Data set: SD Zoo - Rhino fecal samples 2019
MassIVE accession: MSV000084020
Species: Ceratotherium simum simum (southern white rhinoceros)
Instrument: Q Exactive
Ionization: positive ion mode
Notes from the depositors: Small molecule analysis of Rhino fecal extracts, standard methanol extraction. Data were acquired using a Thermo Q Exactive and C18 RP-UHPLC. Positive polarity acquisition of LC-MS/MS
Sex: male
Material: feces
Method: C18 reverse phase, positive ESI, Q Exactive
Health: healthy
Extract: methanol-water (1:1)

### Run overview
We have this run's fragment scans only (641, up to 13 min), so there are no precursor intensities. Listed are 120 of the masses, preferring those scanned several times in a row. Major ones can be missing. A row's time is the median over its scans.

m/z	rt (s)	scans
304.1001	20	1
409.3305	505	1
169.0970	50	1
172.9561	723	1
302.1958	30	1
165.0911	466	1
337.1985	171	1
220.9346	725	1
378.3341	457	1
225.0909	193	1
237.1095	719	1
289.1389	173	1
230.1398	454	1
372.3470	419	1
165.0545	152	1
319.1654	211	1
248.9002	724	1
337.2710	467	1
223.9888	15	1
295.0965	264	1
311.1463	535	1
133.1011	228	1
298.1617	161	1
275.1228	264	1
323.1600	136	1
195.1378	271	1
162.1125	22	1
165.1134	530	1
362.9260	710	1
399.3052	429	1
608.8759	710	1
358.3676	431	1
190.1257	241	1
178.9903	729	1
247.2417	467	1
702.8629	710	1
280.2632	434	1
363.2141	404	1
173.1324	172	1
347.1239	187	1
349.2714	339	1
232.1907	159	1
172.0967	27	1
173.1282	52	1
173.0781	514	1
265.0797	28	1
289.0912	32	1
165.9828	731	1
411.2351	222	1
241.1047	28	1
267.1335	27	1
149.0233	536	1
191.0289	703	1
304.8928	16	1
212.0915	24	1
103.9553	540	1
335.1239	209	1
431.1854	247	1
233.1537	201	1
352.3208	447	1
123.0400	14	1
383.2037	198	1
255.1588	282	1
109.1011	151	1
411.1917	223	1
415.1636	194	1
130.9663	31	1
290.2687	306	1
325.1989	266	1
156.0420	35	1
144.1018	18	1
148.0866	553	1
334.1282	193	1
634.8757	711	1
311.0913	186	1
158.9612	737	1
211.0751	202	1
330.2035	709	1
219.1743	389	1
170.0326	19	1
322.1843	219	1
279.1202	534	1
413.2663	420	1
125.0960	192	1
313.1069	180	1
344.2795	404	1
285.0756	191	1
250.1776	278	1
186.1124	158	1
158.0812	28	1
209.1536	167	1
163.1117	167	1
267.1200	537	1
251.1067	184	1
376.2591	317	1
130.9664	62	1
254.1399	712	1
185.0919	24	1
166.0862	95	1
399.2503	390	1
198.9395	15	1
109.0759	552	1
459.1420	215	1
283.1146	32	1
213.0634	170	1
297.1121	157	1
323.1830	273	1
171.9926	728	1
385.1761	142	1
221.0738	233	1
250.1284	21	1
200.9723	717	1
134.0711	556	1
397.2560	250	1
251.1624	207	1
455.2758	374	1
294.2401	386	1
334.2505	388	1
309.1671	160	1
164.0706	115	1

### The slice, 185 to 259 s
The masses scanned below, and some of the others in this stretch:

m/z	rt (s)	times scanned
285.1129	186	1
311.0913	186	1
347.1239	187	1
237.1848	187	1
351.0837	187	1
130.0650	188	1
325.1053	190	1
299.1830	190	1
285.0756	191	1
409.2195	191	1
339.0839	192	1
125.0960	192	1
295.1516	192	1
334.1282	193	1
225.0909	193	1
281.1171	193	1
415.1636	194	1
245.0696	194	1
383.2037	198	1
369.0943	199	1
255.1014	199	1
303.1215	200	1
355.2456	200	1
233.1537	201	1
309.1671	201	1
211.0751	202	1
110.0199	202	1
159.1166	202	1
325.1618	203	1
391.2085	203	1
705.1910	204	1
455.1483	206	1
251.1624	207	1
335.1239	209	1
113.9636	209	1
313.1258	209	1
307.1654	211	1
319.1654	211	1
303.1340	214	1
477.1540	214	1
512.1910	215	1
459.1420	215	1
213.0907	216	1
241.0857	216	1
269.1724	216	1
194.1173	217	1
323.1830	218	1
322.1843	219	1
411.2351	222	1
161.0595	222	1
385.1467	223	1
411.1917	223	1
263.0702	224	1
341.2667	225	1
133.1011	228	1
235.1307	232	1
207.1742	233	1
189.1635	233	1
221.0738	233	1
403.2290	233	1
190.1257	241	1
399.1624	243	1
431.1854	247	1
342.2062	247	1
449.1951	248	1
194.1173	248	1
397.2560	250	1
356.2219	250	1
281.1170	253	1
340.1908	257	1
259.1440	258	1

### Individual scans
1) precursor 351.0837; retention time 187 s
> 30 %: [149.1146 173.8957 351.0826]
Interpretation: Ion formula probably C18H16NaO6+. This scan alone may not settle the call.

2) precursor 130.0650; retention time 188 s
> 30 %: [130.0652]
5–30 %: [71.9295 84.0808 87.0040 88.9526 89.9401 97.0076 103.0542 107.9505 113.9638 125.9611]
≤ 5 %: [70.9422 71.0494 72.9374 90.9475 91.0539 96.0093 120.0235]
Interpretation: Mass differences fit HCN to 103.0542. Ion formula probably C9H8N+.

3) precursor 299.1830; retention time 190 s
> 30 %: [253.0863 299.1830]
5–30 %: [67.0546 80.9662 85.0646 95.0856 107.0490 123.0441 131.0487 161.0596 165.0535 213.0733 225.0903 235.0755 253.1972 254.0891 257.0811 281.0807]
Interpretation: Fragments with one fitting formula: 95.0856 C7H11+, 85.0646 C5H9O+, 67.0546 C5H7+. No confident formula. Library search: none.

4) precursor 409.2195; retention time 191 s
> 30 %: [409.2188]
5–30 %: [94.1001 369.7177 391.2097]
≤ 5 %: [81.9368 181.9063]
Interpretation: Mass differences fit H2O to 391.2097. Ion formula probably C20H34NaO7+.

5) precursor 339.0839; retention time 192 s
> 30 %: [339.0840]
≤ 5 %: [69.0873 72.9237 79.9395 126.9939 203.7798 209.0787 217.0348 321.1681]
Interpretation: Ion formula probably C17H16NaO6+. This scan alone may not settle the call.

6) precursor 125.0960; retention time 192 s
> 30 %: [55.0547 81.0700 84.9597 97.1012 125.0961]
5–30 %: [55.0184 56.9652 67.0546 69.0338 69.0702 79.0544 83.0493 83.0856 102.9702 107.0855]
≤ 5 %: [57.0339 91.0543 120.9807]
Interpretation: Mass differences fit H2O to 107.0855, CO to 97.1012, C2H2O to 83.0856, C2H6O to 79.0544. Ion C8H13O+, likely [M+H]+ of C8H12O; structure open.

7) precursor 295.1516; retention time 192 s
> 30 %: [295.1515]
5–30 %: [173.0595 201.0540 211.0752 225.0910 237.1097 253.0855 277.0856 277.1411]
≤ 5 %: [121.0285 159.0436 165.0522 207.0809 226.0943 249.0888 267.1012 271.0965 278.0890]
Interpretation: Mass differences fit H2O to 277.1411. Ion formula probably C14H24NaO5+. Another ion of the same compound would help confirm this.

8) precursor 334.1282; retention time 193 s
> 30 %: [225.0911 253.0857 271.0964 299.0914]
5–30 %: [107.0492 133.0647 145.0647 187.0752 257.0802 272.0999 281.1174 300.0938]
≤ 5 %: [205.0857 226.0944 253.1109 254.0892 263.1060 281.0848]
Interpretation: Mass differences fit H2O + NH3 to 299.0914. Ion C17H20NO6+, likely [M+NH4]+ of C17H16O6; structure open.

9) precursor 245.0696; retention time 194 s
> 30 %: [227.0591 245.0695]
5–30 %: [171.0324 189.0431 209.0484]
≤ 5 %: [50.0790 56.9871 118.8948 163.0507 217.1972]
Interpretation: Reads as metal adduct ion.

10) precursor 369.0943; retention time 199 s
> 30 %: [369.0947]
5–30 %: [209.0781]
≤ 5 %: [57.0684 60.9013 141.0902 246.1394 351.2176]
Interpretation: Ion formula probably C18H18NaO7+. This scan alone may not settle the call.

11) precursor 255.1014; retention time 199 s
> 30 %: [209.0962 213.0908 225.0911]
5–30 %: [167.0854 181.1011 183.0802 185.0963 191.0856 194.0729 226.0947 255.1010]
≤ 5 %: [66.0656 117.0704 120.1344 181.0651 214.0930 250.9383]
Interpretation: Ion C16H15O3+, likely [M+H]+ of C16H14O3; structure open.

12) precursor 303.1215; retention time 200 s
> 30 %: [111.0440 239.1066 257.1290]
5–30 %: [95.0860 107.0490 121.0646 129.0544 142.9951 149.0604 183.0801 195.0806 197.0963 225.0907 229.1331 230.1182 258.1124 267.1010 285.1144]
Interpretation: Mass differences fit 2 H2O to 267.1010, CH2O2 + H2O to 239.1066. Fragments with one fitting formula: 129.0544 C6H9O3+, 121.0646 C8H9O+, 111.0440 C6H7O2+, 107.0490 C7H7O+. No confident formula. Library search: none.

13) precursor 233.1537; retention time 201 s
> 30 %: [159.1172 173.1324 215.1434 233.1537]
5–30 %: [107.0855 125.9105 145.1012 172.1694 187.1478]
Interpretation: Fragments: 215.1434 C15H19O+, 173.1324 C13H17+, 159.1172 C12H15+. The ion is C15H21O2+.

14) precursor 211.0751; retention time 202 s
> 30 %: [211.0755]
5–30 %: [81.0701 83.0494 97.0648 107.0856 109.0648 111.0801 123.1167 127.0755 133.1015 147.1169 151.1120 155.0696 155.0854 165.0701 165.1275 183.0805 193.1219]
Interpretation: Mass differences fit CO to 183.0805, CH2O2 to 165.0701. Ion formula probably C14H11O2+.

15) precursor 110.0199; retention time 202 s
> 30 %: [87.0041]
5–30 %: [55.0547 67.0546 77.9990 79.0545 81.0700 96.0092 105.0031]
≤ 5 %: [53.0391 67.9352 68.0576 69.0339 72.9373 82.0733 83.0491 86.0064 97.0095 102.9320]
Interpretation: Reads as inorganic or metal-containing ion. This scan alone may not settle the call.

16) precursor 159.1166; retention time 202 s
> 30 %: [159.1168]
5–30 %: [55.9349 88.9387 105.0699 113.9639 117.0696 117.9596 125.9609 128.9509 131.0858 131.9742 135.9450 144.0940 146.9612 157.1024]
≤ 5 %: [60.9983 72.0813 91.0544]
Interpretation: Mass differences fit C2H4 to 131.0858, C3H6 to 117.0696, C5H8 to 91.0544. The ion is C12H15+. Possibly formed in the source.

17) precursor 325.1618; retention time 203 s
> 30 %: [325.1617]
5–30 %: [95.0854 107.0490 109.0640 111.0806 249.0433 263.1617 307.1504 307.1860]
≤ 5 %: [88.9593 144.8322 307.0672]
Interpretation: Mass differences fit H2O to 307.1504. Assigned product ions: 263.1617 C14H24NaO3+, 111.0806 C7H11O+, 109.0640 C7H9O+, 107.0490 C7H7O+, 95.0854 C7H11+. Ion formula probably C15H26NaO6+.

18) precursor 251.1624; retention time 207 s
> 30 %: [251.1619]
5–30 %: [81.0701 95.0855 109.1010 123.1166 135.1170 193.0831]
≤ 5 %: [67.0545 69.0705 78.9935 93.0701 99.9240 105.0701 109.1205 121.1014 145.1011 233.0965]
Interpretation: Ion formula probably C13H24NaO3+. This scan alone may not settle the call.
Structure candidates for C13H24O3 [M+Na]+, most likely first: menthyl lactate, CC1CCC(C(C)C)C(OC(=O)C(C)O)C1 (23%); CC1CCC(C(C)C)C2(C1)OCC(CO)O2 (5%); 3-[(2E)-3,7-dimethylocta-2,6-dienoxy]propane-1,2-diol, CC(C)=CCCC(C)=CCOCC(O)CO (3%); something else (69%)

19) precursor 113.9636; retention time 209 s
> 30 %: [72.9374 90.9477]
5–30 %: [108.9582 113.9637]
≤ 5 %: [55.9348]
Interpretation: Likely iron adduct ion: FeC2H4NO+.

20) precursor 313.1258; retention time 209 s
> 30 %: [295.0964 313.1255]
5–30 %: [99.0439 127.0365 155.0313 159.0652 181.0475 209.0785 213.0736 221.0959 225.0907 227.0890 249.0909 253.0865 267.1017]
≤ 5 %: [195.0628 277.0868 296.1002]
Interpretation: Fragments with one fitting formula: 159.0652 C7H11O4+, 99.0439 C5H7O2+. No confident formula. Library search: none.

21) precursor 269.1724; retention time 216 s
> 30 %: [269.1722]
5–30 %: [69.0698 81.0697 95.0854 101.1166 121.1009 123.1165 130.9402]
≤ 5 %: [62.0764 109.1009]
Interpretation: Ion formula probably C13H26NaO4+. Another ion of the same compound would help confirm this.

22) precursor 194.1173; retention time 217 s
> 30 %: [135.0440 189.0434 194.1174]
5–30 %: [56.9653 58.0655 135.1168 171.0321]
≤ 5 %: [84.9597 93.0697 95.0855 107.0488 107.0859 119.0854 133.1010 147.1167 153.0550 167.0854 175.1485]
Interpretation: The ion is C11H16NO2+.
Structure candidates for C11H16NO2 [M]+, most likely first: (4-carboxyphenyl)methyl-trimethylazanium, C[N+](C)(C)Cc1ccc(C(=O)O)cc1 (33%); (3-carboxyphenyl)methyl-trimethylazanium, C[N+](C)(C)Cc1cccc(C(=O)O)c1 (13%); something else (54%)

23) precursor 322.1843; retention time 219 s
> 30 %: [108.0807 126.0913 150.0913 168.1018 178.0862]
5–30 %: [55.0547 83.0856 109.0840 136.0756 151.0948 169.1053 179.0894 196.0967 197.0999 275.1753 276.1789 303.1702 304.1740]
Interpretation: Ion C17H25N2O4+, likely [M+H]+ of C17H24N2O4; structure open. What was isolated is the M+1 isotope of that ion.

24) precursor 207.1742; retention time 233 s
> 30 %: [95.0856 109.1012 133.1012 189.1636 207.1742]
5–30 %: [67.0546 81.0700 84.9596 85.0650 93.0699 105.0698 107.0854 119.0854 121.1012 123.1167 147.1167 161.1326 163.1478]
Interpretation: Fragment formulas: 189.1636 C14H21+, 95.0856 C7H11+. The ion is C14H23O+.

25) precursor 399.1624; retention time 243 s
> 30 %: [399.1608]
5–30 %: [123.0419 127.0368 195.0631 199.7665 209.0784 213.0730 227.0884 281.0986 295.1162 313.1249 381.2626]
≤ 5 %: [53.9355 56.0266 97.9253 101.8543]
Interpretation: Assigned ions: 313.1249 C13H22NaO7+, 227.0884 C9H16NaO5+, 213.0730 C8H14NaO5+, 209.0784 C9H14NaO4+, 195.0631 C8H12NaO4+, 123.0419 C5H8NaO2+. Ion C17H28NaO9+, likely [M+Na]+ of C17H28O9; structure open.
Structure candidates for C17H28O9 [M+Na]+, most likely first: COC(=O)CC(C)OC(=O)CC(C)OC(=O)CC(C)OC(=O)CC(C)O (in silico) (20%); something else (80%)

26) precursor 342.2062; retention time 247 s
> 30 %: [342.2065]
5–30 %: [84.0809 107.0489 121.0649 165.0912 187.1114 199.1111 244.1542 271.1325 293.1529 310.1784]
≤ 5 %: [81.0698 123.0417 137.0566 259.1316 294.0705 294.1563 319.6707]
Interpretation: The ion is C21H28NO3+.

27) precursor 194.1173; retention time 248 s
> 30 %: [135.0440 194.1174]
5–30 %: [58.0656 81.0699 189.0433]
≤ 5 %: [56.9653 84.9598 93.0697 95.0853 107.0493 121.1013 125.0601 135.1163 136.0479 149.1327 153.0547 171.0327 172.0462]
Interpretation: Peaks explained: 135.0440 C8H7O2+, 81.0699 C6H9+, 58.0656 C3H8N+. The ion is C11H16NO2+.

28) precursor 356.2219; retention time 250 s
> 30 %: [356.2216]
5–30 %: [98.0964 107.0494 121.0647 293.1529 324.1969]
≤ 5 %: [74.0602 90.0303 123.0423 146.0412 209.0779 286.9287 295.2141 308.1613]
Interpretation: Assigned product ions: 293.1529 C20H21O2+, 121.0647 C8H9O+. The ion is C22H30NO3+.

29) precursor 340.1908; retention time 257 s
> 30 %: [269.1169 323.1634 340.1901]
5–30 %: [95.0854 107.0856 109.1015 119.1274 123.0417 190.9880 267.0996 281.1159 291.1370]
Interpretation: Fragments: 323.1634 C21H23O3+, 291.1370 C20H19O2+, 269.1169 C17H17O3+, 109.1015 C8H13+, 107.0856 C8H11+, 95.0854 C7H11+. The ion is C21H26NO3+.

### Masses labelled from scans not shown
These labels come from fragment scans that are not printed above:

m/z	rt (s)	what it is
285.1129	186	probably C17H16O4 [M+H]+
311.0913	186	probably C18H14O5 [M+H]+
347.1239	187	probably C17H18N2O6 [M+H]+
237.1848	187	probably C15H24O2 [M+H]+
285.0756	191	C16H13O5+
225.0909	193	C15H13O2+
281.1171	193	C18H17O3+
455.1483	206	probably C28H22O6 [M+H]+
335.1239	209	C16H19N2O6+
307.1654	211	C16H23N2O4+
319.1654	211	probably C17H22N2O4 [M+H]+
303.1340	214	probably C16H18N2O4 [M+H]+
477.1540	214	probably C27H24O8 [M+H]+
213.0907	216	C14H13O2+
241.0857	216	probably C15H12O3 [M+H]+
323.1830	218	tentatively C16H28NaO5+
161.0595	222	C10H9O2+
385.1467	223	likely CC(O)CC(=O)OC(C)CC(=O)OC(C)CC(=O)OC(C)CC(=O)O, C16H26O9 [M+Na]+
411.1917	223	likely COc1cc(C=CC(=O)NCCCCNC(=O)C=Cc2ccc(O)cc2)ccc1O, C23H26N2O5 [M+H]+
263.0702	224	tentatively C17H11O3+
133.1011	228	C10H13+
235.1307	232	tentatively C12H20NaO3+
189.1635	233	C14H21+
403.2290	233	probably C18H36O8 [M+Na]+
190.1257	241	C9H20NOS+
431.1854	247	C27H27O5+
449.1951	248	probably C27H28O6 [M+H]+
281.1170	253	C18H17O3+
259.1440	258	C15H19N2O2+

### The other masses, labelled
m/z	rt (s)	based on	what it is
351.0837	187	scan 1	tentatively C18H16NaO6+
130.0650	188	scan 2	tentatively C9H8N+
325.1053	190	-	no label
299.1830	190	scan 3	no label
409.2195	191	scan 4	tentatively C20H34NaO7+
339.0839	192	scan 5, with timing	probably [M+Na]+ of the molecule that gives 334.1282 (C17H16O6)
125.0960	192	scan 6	probably C8H12O [M+H]+
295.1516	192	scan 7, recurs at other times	tentatively C14H24NaO5+ (perhaps background, or a peak's tail)
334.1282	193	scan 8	probably C17H16O6 [M+NH4]+
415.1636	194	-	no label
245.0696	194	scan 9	probably a metal adduct ion
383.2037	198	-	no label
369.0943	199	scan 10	tentatively C18H18NaO7+
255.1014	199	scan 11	probably C16H14O3 [M+H]+
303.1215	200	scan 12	no label
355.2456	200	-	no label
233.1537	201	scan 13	C15H21O2+
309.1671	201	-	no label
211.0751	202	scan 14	tentatively C14H11O2+
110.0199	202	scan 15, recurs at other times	probably an inorganic or metal-containing ion (perhaps background, or a peak's tail)
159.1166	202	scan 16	probably C12H15+
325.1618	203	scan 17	tentatively C15H26NaO6+
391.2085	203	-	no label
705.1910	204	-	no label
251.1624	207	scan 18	tentatively C13H24NaO3+
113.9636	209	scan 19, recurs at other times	probably an iron adduct ion (perhaps background, or a peak's tail)
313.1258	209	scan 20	no label
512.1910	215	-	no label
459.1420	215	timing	probably [M+H-H2O]+ of the molecule that gives 477.1540 (C27H24O8)
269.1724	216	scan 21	tentatively C13H26NaO4+
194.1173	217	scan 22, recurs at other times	C11H16NO2+ (perhaps background, or a peak's tail)
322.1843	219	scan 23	perhaps an isotope peak of C17H25N2O4+
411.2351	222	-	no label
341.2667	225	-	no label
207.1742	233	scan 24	C14H23O+
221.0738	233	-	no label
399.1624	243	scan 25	probably C17H28O9 [M+Na]+
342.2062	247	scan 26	C21H28NO3+
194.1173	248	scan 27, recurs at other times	C11H16NO2+ (perhaps background, or a peak's tail)
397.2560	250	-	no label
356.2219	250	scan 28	C22H30NO3+
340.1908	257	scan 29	C21H26NO3+

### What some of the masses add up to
- At 193 s, 2 masses probably come from one molecule, C17H16O6: 334.1282 [M+NH4]+ and 339.0839 [M+Na]+.
- At 214 s, 2 masses probably come from one molecule, C27H24O8: 477.1540 [M+H]+ and 459.1420 [M+H-H2O]+.